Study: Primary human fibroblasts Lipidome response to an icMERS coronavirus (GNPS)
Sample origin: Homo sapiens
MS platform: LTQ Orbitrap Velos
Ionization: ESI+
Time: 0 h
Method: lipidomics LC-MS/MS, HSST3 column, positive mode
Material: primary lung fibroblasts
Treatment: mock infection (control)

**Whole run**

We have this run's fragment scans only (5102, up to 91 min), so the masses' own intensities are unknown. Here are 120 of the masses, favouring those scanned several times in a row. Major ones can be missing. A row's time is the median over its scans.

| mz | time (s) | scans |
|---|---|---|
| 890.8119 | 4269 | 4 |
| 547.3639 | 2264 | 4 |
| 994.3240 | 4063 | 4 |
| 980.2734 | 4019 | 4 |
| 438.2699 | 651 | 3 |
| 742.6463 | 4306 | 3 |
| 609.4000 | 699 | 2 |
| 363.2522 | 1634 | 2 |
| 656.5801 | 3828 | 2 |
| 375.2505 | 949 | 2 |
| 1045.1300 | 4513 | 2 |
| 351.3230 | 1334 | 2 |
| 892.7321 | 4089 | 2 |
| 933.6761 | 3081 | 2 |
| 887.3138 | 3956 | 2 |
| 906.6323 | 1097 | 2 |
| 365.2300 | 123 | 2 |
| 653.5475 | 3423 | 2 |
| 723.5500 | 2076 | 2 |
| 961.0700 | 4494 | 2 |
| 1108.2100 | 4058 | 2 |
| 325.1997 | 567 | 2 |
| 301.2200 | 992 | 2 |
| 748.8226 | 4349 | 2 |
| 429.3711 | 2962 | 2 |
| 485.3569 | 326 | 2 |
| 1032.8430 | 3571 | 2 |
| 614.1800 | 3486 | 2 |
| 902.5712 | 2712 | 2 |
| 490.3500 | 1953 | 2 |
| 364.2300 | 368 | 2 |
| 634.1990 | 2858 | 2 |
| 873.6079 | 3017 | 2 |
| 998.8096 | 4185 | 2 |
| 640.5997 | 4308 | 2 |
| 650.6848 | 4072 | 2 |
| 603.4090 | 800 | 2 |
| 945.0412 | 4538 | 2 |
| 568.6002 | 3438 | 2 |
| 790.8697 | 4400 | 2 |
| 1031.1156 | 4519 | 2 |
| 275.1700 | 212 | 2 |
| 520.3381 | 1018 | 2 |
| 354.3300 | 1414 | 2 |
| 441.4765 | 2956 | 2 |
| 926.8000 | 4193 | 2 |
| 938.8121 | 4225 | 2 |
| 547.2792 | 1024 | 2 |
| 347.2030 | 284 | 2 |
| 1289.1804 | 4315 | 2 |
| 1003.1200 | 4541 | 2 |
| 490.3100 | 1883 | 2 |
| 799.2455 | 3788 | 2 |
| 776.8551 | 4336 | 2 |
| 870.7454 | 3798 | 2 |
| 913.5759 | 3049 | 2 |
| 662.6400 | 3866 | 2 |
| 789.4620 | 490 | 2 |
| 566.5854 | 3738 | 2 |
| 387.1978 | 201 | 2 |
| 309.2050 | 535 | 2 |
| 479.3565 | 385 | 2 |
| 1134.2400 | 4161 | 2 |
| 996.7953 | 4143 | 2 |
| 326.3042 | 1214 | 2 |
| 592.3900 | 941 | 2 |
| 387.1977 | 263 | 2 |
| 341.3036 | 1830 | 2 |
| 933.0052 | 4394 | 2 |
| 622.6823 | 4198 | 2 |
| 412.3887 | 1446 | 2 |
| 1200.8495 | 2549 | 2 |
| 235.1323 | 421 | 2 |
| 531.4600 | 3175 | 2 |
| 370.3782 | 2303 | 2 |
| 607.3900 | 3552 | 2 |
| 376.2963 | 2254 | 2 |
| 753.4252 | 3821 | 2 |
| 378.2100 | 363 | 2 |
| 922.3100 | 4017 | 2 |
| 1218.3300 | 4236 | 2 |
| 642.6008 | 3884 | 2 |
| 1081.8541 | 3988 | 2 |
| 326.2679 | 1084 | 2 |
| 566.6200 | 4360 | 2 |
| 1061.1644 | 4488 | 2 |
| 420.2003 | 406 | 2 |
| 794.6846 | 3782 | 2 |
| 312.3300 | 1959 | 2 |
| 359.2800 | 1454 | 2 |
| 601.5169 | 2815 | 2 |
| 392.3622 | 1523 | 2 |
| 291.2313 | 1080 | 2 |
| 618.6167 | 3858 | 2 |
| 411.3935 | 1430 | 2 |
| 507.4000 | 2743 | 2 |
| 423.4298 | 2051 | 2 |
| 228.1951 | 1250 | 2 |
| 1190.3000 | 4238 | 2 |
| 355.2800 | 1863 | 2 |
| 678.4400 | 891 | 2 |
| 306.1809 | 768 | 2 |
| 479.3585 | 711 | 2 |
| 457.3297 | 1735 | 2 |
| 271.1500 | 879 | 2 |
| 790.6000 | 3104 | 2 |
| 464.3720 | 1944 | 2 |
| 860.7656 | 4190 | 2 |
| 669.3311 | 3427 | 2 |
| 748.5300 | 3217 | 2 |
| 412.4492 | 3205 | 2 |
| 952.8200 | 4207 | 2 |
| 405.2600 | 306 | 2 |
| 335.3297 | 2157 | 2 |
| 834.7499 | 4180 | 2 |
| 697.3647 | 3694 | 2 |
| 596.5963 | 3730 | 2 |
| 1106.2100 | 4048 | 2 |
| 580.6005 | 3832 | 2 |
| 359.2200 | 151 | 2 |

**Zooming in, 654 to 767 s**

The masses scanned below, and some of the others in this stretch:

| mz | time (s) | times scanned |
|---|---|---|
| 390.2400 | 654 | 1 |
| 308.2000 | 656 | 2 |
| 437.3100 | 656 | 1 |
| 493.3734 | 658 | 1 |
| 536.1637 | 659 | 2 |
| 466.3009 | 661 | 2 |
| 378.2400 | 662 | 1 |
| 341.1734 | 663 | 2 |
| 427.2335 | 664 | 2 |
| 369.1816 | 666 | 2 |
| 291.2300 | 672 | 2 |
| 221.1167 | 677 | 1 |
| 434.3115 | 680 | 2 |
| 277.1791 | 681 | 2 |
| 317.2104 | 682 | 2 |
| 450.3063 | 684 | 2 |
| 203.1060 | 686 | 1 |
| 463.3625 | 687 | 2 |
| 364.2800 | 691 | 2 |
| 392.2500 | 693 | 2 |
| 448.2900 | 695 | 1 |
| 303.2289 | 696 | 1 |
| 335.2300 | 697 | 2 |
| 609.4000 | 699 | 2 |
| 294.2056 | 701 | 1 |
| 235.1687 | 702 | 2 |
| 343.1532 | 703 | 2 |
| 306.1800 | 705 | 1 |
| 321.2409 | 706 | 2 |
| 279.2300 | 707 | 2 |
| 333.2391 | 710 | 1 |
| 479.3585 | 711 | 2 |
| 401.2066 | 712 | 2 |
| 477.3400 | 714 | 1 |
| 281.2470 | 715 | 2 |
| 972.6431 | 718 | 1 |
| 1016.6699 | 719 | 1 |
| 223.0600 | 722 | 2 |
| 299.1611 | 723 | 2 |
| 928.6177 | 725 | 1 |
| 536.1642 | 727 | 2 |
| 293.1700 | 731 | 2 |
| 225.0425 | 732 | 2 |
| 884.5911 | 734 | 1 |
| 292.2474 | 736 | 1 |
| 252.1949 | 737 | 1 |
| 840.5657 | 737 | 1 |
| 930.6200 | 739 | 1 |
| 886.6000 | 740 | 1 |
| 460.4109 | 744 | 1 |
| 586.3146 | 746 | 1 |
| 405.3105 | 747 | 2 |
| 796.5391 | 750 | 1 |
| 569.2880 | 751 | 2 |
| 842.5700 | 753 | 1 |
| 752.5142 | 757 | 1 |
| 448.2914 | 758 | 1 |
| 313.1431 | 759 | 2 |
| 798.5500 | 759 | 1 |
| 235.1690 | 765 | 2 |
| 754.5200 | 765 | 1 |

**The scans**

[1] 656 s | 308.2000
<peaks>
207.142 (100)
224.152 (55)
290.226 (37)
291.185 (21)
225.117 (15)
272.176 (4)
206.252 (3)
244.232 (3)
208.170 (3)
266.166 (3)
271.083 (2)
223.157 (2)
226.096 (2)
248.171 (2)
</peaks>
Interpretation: Tentative composition C21H26NO+. A better scan would help confirm this. Some main peaks are unassigned, so the spectrum may be mixed.

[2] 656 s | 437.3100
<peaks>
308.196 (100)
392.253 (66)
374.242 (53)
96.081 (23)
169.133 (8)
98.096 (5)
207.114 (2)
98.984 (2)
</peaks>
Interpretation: Tentative composition C23H41N4O4+.
Annotated peaks:
m/z 96.081 C6H10N+
m/z 98.096 C6H12N+
m/z 169.133 C9H17N2O+
m/z 308.196 C16H26N3O3+ (C7H15NO lost)
m/z 374.242 C21H32N3O3+
m/z 392.253 C21H34N3O4+ (C2H7N lost)

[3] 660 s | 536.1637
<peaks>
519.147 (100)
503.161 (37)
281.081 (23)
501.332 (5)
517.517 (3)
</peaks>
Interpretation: Reads as siloxane background ion. A better scan would help confirm this.

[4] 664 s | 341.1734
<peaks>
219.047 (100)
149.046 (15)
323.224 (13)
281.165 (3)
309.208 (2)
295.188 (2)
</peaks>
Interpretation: Ion formula C21H25O4+; adduct and structure open. A better scan would help confirm this. Some main peaks are unassigned, so the spectrum may be mixed.

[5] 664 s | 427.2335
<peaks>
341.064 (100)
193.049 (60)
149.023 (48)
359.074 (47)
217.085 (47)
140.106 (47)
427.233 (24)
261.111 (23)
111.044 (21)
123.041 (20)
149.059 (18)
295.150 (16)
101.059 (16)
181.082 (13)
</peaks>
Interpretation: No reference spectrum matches. Formula: undetermined.

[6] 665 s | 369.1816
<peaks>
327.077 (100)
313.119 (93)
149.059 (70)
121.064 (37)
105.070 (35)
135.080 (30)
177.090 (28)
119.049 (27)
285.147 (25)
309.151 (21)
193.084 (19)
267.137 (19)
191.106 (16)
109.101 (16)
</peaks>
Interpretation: Tentative composition C21H25N2O4+. A better scan would help confirm this.
Annotated peaks:
m/z 105.070 C8H9+
m/z 109.101 C8H13+
m/z 119.049 C8H7O+
m/z 121.064 C8H9O+
m/z 135.080 C9H11O+
m/z 149.059 C9H9O2+
m/z 177.090 C11H13O2+ (C10H12N2O2 lost)
m/z 191.106 C12H15O2+ (C9H10N2O2 lost)
m/z 193.084 C11H13O3+ (C10H12N2O lost)
m/z 267.137 C18H19O2+ (C3H6N2O2 lost)
m/z 285.147 C18H21O3+ (C3H4N2O lost)
m/z 313.119 C17H17N2O4+ (C4H8 lost)

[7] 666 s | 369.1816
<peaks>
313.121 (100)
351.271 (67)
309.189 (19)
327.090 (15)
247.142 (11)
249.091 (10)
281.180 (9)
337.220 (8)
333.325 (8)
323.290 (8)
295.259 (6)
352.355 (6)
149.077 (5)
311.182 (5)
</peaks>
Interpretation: Tentative composition C21H25N2O4+. A better scan would help confirm this.

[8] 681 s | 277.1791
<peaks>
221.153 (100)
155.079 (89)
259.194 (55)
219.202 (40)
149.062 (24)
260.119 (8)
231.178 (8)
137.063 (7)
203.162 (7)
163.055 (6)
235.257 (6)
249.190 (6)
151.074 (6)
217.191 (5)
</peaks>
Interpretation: Tentative composition C17H25O3+. Some main peaks are unassigned, so the spectrum may be mixed.

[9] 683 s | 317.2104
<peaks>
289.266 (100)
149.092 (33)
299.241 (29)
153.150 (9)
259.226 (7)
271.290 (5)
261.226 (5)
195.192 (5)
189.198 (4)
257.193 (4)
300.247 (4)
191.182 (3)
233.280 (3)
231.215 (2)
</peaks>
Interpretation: Ion formula C20H29O3+; adduct and structure open. A better scan would help confirm this. Some main peaks are unassigned, so the spectrum may be mixed.

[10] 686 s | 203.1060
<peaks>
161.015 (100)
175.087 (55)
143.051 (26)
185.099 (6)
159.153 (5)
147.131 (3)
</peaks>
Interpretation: Ion formula C13H15O2+; adduct and structure open. A better scan would help confirm this. Some main peaks are unassigned, so the spectrum may be mixed.

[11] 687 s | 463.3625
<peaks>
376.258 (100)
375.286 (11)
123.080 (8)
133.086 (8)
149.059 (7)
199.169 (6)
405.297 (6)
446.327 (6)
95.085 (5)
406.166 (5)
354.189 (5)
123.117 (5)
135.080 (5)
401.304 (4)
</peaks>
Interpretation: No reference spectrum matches. Ranked ion formulas (unconfirmed): C26H47N4O3+ 0.09. Small ions: 123.080 C8H11O+, 95.085 C7H11+.

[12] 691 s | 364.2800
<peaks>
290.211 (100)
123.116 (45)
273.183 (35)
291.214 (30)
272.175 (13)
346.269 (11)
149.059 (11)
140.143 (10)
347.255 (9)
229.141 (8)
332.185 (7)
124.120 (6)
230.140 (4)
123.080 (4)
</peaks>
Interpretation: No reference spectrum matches. Formula: undetermined. Neutral losses: H2O to 346.269. Small ions: 140.143 C9H18N+, 123.116 C9H15+.

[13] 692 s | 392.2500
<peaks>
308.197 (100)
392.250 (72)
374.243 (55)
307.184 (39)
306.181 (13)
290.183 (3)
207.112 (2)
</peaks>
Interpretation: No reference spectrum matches. Ranked ion formulas (unconfirmed): C19H35N3NaO4+ 0.26.

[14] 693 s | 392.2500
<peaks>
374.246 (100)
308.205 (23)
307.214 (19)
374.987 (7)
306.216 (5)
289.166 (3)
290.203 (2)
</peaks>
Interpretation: Tentative composition C21H34N3O4+. A better scan would help confirm this.

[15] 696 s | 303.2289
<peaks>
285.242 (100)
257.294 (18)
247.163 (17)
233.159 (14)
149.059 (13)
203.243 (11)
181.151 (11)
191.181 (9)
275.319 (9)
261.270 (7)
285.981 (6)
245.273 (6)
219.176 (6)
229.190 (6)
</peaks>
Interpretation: Tentative composition C18H32NaO2+. This ion alone may not settle the call. Some main peaks are unassigned, so the spectrum may be mixed.

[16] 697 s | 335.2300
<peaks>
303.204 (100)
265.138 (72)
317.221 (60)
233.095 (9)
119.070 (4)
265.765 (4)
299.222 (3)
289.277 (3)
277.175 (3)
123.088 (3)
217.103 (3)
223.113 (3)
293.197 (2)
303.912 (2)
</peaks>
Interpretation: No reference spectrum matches. Formula: undetermined. Neutral losses: H2O to 317.221, CH4O to 303.204.

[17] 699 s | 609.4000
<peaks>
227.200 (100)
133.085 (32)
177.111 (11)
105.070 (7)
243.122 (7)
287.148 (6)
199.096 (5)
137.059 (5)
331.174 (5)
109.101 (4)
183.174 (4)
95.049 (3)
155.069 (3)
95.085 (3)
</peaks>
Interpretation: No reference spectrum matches. Ranked ion formulas (unconfirmed): C34H57O9+ 0.09. Small ions: 105.070 C8H9+.

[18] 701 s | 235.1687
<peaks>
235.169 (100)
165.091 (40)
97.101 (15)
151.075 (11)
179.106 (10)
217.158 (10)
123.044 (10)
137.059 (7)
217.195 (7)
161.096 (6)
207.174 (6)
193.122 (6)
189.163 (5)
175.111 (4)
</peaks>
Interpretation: C15H23O2+; most likely C15H22O2 as [M+H]+. No structure assigned.
Annotated peaks:
m/z 97.101 C7H13+ (C8H10O2 lost)
m/z 123.044 C7H7O2+ (C8H16 lost)
m/z 137.059 C8H9O2+ (C7H14 lost)
m/z 151.075 C9H11O2+ (C6H12 lost)
m/z 161.096 C11H13O+ (C4H10O lost)
m/z 165.091 C10H13O2+ (C5H10 lost)
m/z 175.111 C12H15O+ (C3H8O lost)
m/z 179.106 C11H15O2+ (C4H8 lost)
m/z 189.163 C14H21+ (CH2O2 lost)
m/z 193.122 C12H17O2+ (C3H6 lost)
m/z 207.174 C14H23O+ (CO lost)
m/z 217.158 C15H21O+ (H2O lost)
m/z 235.169 precursor

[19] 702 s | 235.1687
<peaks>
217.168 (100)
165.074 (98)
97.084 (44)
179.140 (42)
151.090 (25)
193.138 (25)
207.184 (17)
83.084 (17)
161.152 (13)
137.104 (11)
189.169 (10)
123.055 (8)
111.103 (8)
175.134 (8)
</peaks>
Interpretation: Ion formula C15H23O2+; adduct and structure open. A better scan would help confirm this. Some main peaks are unassigned, so the spectrum may be mixed.

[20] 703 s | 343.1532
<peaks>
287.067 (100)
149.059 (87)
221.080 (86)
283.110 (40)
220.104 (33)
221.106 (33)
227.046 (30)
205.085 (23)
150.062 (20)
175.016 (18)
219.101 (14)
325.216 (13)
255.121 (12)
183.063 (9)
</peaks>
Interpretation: Probably not a sample metabolite as such: calcium adduct ion, CaC14H27N2O5+.

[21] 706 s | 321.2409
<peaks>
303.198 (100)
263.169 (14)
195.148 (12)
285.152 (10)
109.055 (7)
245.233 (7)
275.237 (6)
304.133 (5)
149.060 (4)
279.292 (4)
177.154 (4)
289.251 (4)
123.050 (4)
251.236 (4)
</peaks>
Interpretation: Tentative composition C20H33O3+. Some main peaks are unassigned, so the spectrum may be mixed.

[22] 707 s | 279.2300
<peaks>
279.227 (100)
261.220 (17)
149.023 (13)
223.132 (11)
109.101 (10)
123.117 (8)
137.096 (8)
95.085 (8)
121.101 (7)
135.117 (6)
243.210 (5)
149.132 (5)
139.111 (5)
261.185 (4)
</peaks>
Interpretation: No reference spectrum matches. Formula: undetermined. Neutral losses: H2O to 261.220, 2 H2O to 243.210. Small ions: 149.132 C11H17+, 137.096 C9H13O+, 135.117 C10H15+, 123.117 C9H15+, 121.101 C9H13+, 109.101 C8H13+, 95.085 C7H11+.

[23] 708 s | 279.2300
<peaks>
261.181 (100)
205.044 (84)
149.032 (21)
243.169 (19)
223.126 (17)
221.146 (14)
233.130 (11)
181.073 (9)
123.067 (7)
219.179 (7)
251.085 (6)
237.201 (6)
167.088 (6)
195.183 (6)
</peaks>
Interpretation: Tentative composition C18H31O2+. A better scan would help confirm this. Some main peaks are unassigned, so the spectrum may be mixed.

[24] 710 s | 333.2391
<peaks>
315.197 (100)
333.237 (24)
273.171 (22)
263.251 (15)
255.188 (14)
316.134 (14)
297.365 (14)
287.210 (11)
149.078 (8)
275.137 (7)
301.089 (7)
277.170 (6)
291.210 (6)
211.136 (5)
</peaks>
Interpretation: Tentative composition C21H33O3+. This spectrum alone may not be enough to confirm it. Some main peaks are unassigned, so the spectrum may be mixed.

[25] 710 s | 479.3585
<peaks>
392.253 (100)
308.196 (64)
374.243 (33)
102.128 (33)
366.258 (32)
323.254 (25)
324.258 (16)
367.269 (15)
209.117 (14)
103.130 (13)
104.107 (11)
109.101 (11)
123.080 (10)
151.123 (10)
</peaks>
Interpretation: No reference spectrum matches. Formula: undetermined. Small ions: 151.123 C9H15N2+, 109.101 C8H13+, 104.107 C5H14NO+, 102.128 C6H16N+.

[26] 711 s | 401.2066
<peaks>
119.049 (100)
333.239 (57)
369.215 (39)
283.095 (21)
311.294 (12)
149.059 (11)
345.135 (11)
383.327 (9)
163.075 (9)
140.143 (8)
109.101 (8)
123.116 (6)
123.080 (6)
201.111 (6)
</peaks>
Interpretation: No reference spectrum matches. Formula: undetermined. Small ions: 140.143 C9H18N+, 123.116 C9H15+, 109.101 C8H13+.

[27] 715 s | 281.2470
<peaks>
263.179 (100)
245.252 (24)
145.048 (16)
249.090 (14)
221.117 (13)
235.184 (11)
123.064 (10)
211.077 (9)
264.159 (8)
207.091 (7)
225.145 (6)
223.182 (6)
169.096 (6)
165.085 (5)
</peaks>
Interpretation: Tentative composition C18H33O2+. A better scan would help confirm this. Some main peaks are unassigned, so the spectrum may be mixed.

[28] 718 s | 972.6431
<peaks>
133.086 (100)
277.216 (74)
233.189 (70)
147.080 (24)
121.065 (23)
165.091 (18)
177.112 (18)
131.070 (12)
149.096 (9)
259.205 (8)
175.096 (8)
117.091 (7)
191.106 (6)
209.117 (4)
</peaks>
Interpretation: C48H94NO18+; most likely C48H90O18 as [M+NH4]+. No structure assigned.
Structure candidates for C48H90O18 [M+NH4]+, most likely first:
CC(C)(C)CC(C)(C)c1ccc(OCCOCCOCCOCCOCCOCCOCCOCCOCCOCCOCCOCCOCCOCCOCCOCCOCCO)cc1: 0.20
CCCCCCCCc1ccc(OCCOCCOCCOCCOCCOCCOCCOCCOCCOCCOCCOCCOCCOCCOCCOCCOCCO)cc1: 0.18
not listed: 0.62
Annotated peaks:
m/z 117.091 C6H13O2+
m/z 121.065 C8H9O+
m/z 131.070 C6H11O3+
m/z 133.086 C6H13O3+
m/z 147.080 C10H11O+
m/z 149.096 C10H13O+
m/z 165.091 C10H13O2+
m/z 175.096 C8H15O4+
m/z 177.112 C8H17O4+
m/z 191.106 C12H15O2+
m/z 209.117 C12H17O3+
m/z 233.189 C16H25O+
m/z 259.205 C18H27O+
m/z 277.216 C18H29O2+

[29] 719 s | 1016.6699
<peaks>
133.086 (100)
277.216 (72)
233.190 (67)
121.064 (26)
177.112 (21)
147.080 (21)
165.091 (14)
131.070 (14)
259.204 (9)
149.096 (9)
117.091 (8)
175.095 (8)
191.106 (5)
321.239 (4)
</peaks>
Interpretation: C50H98NO19+; most likely C50H94O19 as [M+NH4]+. No structure assigned.
Structure candidates for C50H94O19 [M+NH4]+, most likely first:
CC(C)(C)CC(C)(C)c1ccc(OCCOCCOCCOCCOCCOCCOCCOCCOCCOCCOCCOCCOCCOCCOCCOCCOCCOCCO)cc1: 0.16
CCCCCCCCc1ccc(OCCOCCOCCOCCOCCOCCOCCOCCOCCOCCOCCOCCOCCOCCOCCOCCOCCOCCO)cc1: 0.16
not listed: 0.68
Annotated peaks:
m/z 117.091 C6H13O2+
m/z 121.064 C8H9O+
m/z 131.070 C6H11O3+
m/z 133.086 C6H13O3+
m/z 147.080 C10H11O+
m/z 149.096 C10H13O+
m/z 165.091 C10H13O2+
m/z 175.095 C8H15O4+
m/z 177.112 C8H17O4+
m/z 191.106 C12H15O2+
m/z 233.190 C16H25O+
m/z 259.204 C18H27O+
m/z 277.216 C18H29O2+

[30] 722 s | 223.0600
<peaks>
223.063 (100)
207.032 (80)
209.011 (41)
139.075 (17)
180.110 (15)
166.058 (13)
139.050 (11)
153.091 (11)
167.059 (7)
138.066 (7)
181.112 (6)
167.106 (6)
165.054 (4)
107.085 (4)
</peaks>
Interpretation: Reads as siloxane background ion.

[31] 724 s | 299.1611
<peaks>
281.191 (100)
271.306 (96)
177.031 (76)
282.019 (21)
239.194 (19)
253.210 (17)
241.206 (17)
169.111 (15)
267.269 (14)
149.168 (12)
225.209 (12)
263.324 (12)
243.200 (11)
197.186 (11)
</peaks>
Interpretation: Ion formula C17H24NaO3+; adduct and structure open. This ion alone may not settle the call. Some main peaks are unassigned, so the spectrum may be mixed.

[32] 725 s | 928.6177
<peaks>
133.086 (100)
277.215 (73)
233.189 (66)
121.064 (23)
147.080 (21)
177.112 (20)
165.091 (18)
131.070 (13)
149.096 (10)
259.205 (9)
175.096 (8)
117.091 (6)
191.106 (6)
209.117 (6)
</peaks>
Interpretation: C46H90NO17+; most likely C46H86O17 as [M+NH4]+. No structure assigned.
Structure candidates for C46H86O17 [M+NH4]+, most likely first:
CC(C)(C)CC(C)(C)c1ccc(OCCOCCOCCOCCOCCOCCOCCOCCOCCOCCOCCOCCOCCOCCOCCOCCO)cc1: 0.27
CCCCCCCCc1ccc(OCCOCCOCCOCCOCCOCCOCCOCCOCCOCCOCCOCCOCCOCCOCCOCCO)cc1: 0.13
not listed: 0.60
Annotated peaks:
m/z 117.091 C6H13O2+
m/z 121.064 C8H9O+
m/z 131.070 C6H11O3+
m/z 133.086 C6H13O3+
m/z 147.080 C10H11O+
m/z 149.096 C10H13O+
m/z 165.091 C10H13O2+
m/z 175.096 C8H15O4+
m/z 177.112 C8H17O4+
m/z 191.106 C12H15O2+
m/z 209.117 C12H17O3+
m/z 233.189 C16H25O+
m/z 259.205 C18H27O+
m/z 277.215 C18H29O2+

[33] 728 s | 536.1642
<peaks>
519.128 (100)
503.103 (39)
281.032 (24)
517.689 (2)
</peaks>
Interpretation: Reads as siloxane background ion. A better scan would help confirm this.

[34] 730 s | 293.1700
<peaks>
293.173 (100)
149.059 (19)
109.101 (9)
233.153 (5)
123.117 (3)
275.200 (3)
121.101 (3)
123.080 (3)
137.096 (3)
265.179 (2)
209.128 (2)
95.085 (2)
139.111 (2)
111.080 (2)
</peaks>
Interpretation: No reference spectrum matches. Formula: undetermined. Small ions: 95.085 C7H11+.

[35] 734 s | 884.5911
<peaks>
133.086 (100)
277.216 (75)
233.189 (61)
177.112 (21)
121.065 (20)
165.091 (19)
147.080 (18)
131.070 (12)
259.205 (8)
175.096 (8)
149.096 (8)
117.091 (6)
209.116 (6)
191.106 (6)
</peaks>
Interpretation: C44H86NO16+; most likely C44H82O16 as [M+NH4]+. No structure assigned.
Structure candidates for C44H82O16 [M+NH4]+, most likely first:
CC(C)(C)CC(C)(C)c1ccc(OCCOCCOCCOCCOCCOCCOCCOCCOCCOCCOCCOCCOCCOCCOCCO)cc1: 0.31
CCCCCCCCc1ccc(OCCOCCOCCOCCOCCOCCOCCOCCOCCOCCOCCOCCOCCOCCOCCO)cc1: 0.12
not listed: 0.57
Annotated peaks:
m/z 117.091 C6H13O2+
m/z 121.065 C8H9O+
m/z 131.070 C6H11O3+
m/z 133.086 C6H13O3+
m/z 147.080 C10H11O+
m/z 149.096 C10H13O+
m/z 165.091 C10H13O2+
m/z 175.096 C8H15O4+
m/z 177.112 C8H17O4+
m/z 191.106 C12H15O2+
m/z 209.116 C12H17O3+
m/z 233.189 C16H25O+
m/z 259.205 C18H27O+
m/z 277.216 C18H29O2+

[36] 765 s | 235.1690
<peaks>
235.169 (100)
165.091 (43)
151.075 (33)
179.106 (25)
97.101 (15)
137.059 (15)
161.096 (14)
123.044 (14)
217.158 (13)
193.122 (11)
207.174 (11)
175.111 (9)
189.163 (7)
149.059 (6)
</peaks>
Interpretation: Ion formula C15H23O2+; adduct and structure open.
Annotated peaks:
m/z 97.101 C7H13+ (C8H10O2 lost)
m/z 123.044 C7H7O2+ (C8H16 lost)
m/z 137.059 C8H9O2+ (C7H14 lost)
m/z 149.059 C9H9O2+ (C6H14 lost)
m/z 151.075 C9H11O2+ (C6H12 lost)
m/z 161.096 C11H13O+ (C4H10O lost)
m/z 165.091 C10H13O2+ (C5H10 lost)
m/z 175.111 C12H15O+ (C3H8O lost)
m/z 179.106 C11H15O2+ (C4H8 lost)
m/z 189.163 C14H21+ (CH2O2 lost)
m/z 193.122 C12H17O2+ (C3H6 lost)
m/z 207.174 C14H23O+ (CO lost)
m/z 217.158 C15H21O+ (H2O lost)
m/z 235.169 precursor

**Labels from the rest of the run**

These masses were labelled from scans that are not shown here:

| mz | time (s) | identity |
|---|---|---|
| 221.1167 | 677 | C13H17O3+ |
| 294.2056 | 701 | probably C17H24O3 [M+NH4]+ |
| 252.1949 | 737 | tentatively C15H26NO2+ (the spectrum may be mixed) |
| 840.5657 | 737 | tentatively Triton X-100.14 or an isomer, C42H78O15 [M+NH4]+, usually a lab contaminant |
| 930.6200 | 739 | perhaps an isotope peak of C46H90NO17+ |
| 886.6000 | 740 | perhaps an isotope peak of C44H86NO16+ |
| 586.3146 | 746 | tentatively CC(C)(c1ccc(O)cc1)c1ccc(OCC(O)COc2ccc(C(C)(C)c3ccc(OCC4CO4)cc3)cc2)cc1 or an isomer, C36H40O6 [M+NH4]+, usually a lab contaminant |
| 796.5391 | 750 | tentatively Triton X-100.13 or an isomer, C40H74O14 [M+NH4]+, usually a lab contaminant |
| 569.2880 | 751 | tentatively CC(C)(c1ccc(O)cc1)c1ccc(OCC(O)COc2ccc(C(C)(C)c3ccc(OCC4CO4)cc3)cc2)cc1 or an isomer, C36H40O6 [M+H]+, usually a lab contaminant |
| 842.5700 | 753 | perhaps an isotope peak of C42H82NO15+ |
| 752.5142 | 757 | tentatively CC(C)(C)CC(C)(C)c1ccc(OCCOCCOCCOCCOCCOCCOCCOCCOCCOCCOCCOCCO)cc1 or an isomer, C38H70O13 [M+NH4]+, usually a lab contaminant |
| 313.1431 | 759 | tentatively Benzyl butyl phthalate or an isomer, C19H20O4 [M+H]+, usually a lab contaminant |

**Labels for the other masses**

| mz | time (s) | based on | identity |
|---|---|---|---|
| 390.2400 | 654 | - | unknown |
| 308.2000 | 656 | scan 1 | tentatively C21H26NO+ (the spectrum may be mixed) |
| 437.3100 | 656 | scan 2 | tentatively C23H41N4O4+ |
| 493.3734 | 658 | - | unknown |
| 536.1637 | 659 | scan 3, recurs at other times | probably a siloxane background ion (perhaps background, or a peak's tail) |
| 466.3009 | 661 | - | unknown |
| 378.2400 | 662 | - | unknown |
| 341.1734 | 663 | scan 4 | probably C21H25O4+ (the spectrum may be mixed) |
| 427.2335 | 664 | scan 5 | unknown |
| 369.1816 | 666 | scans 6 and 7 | tentatively C21H25N2O4+ |
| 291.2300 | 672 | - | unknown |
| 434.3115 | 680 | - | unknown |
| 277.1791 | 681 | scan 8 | tentatively C17H25O3+ (the spectrum may be mixed) |
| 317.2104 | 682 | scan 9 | probably C20H29O3+ (the spectrum may be mixed) |
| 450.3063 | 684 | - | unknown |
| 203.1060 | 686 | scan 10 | probably C13H15O2+ (the spectrum may be mixed) |
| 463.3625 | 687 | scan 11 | unknown |
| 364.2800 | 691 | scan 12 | unknown |
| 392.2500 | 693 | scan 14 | tentatively C21H34N3O4+ |
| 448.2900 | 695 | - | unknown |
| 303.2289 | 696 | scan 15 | tentatively C18H32NaO2+ (the spectrum may be mixed) |
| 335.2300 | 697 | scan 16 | unknown |
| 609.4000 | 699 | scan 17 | unknown |
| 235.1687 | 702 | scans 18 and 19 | probably C15H22O2 [M+H]+ |
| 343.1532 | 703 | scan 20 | probably a calcium adduct ion |
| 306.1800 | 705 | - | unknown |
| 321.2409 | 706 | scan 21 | tentatively C20H33O3+ (the spectrum may be mixed) |
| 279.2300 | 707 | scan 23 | tentatively C18H31O2+ (the spectrum may be mixed) |
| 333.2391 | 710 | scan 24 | tentatively C21H33O3+ (the spectrum may be mixed) |
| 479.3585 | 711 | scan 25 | unknown |
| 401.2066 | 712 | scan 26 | unknown |
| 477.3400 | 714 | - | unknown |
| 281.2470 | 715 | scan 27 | tentatively C18H33O2+ (the spectrum may be mixed) |
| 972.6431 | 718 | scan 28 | probably C48H90O18 [M+NH4]+ |
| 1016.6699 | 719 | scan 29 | probably C50H94O19 [M+NH4]+ |
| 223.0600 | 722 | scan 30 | probably a siloxane background ion |
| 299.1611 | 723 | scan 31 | probably C17H24NaO3+ (the spectrum may be mixed) |
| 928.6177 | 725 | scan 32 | probably C46H86O17 [M+NH4]+ |
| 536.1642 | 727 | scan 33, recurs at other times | probably a siloxane background ion (perhaps background, or a peak's tail) |
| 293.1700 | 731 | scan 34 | unknown |
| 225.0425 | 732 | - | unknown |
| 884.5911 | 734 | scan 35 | probably C44H82O16 [M+NH4]+ |
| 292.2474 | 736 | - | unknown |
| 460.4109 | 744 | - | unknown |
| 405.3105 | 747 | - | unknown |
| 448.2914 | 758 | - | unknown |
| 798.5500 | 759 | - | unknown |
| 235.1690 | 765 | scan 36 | C15H23O2+ |
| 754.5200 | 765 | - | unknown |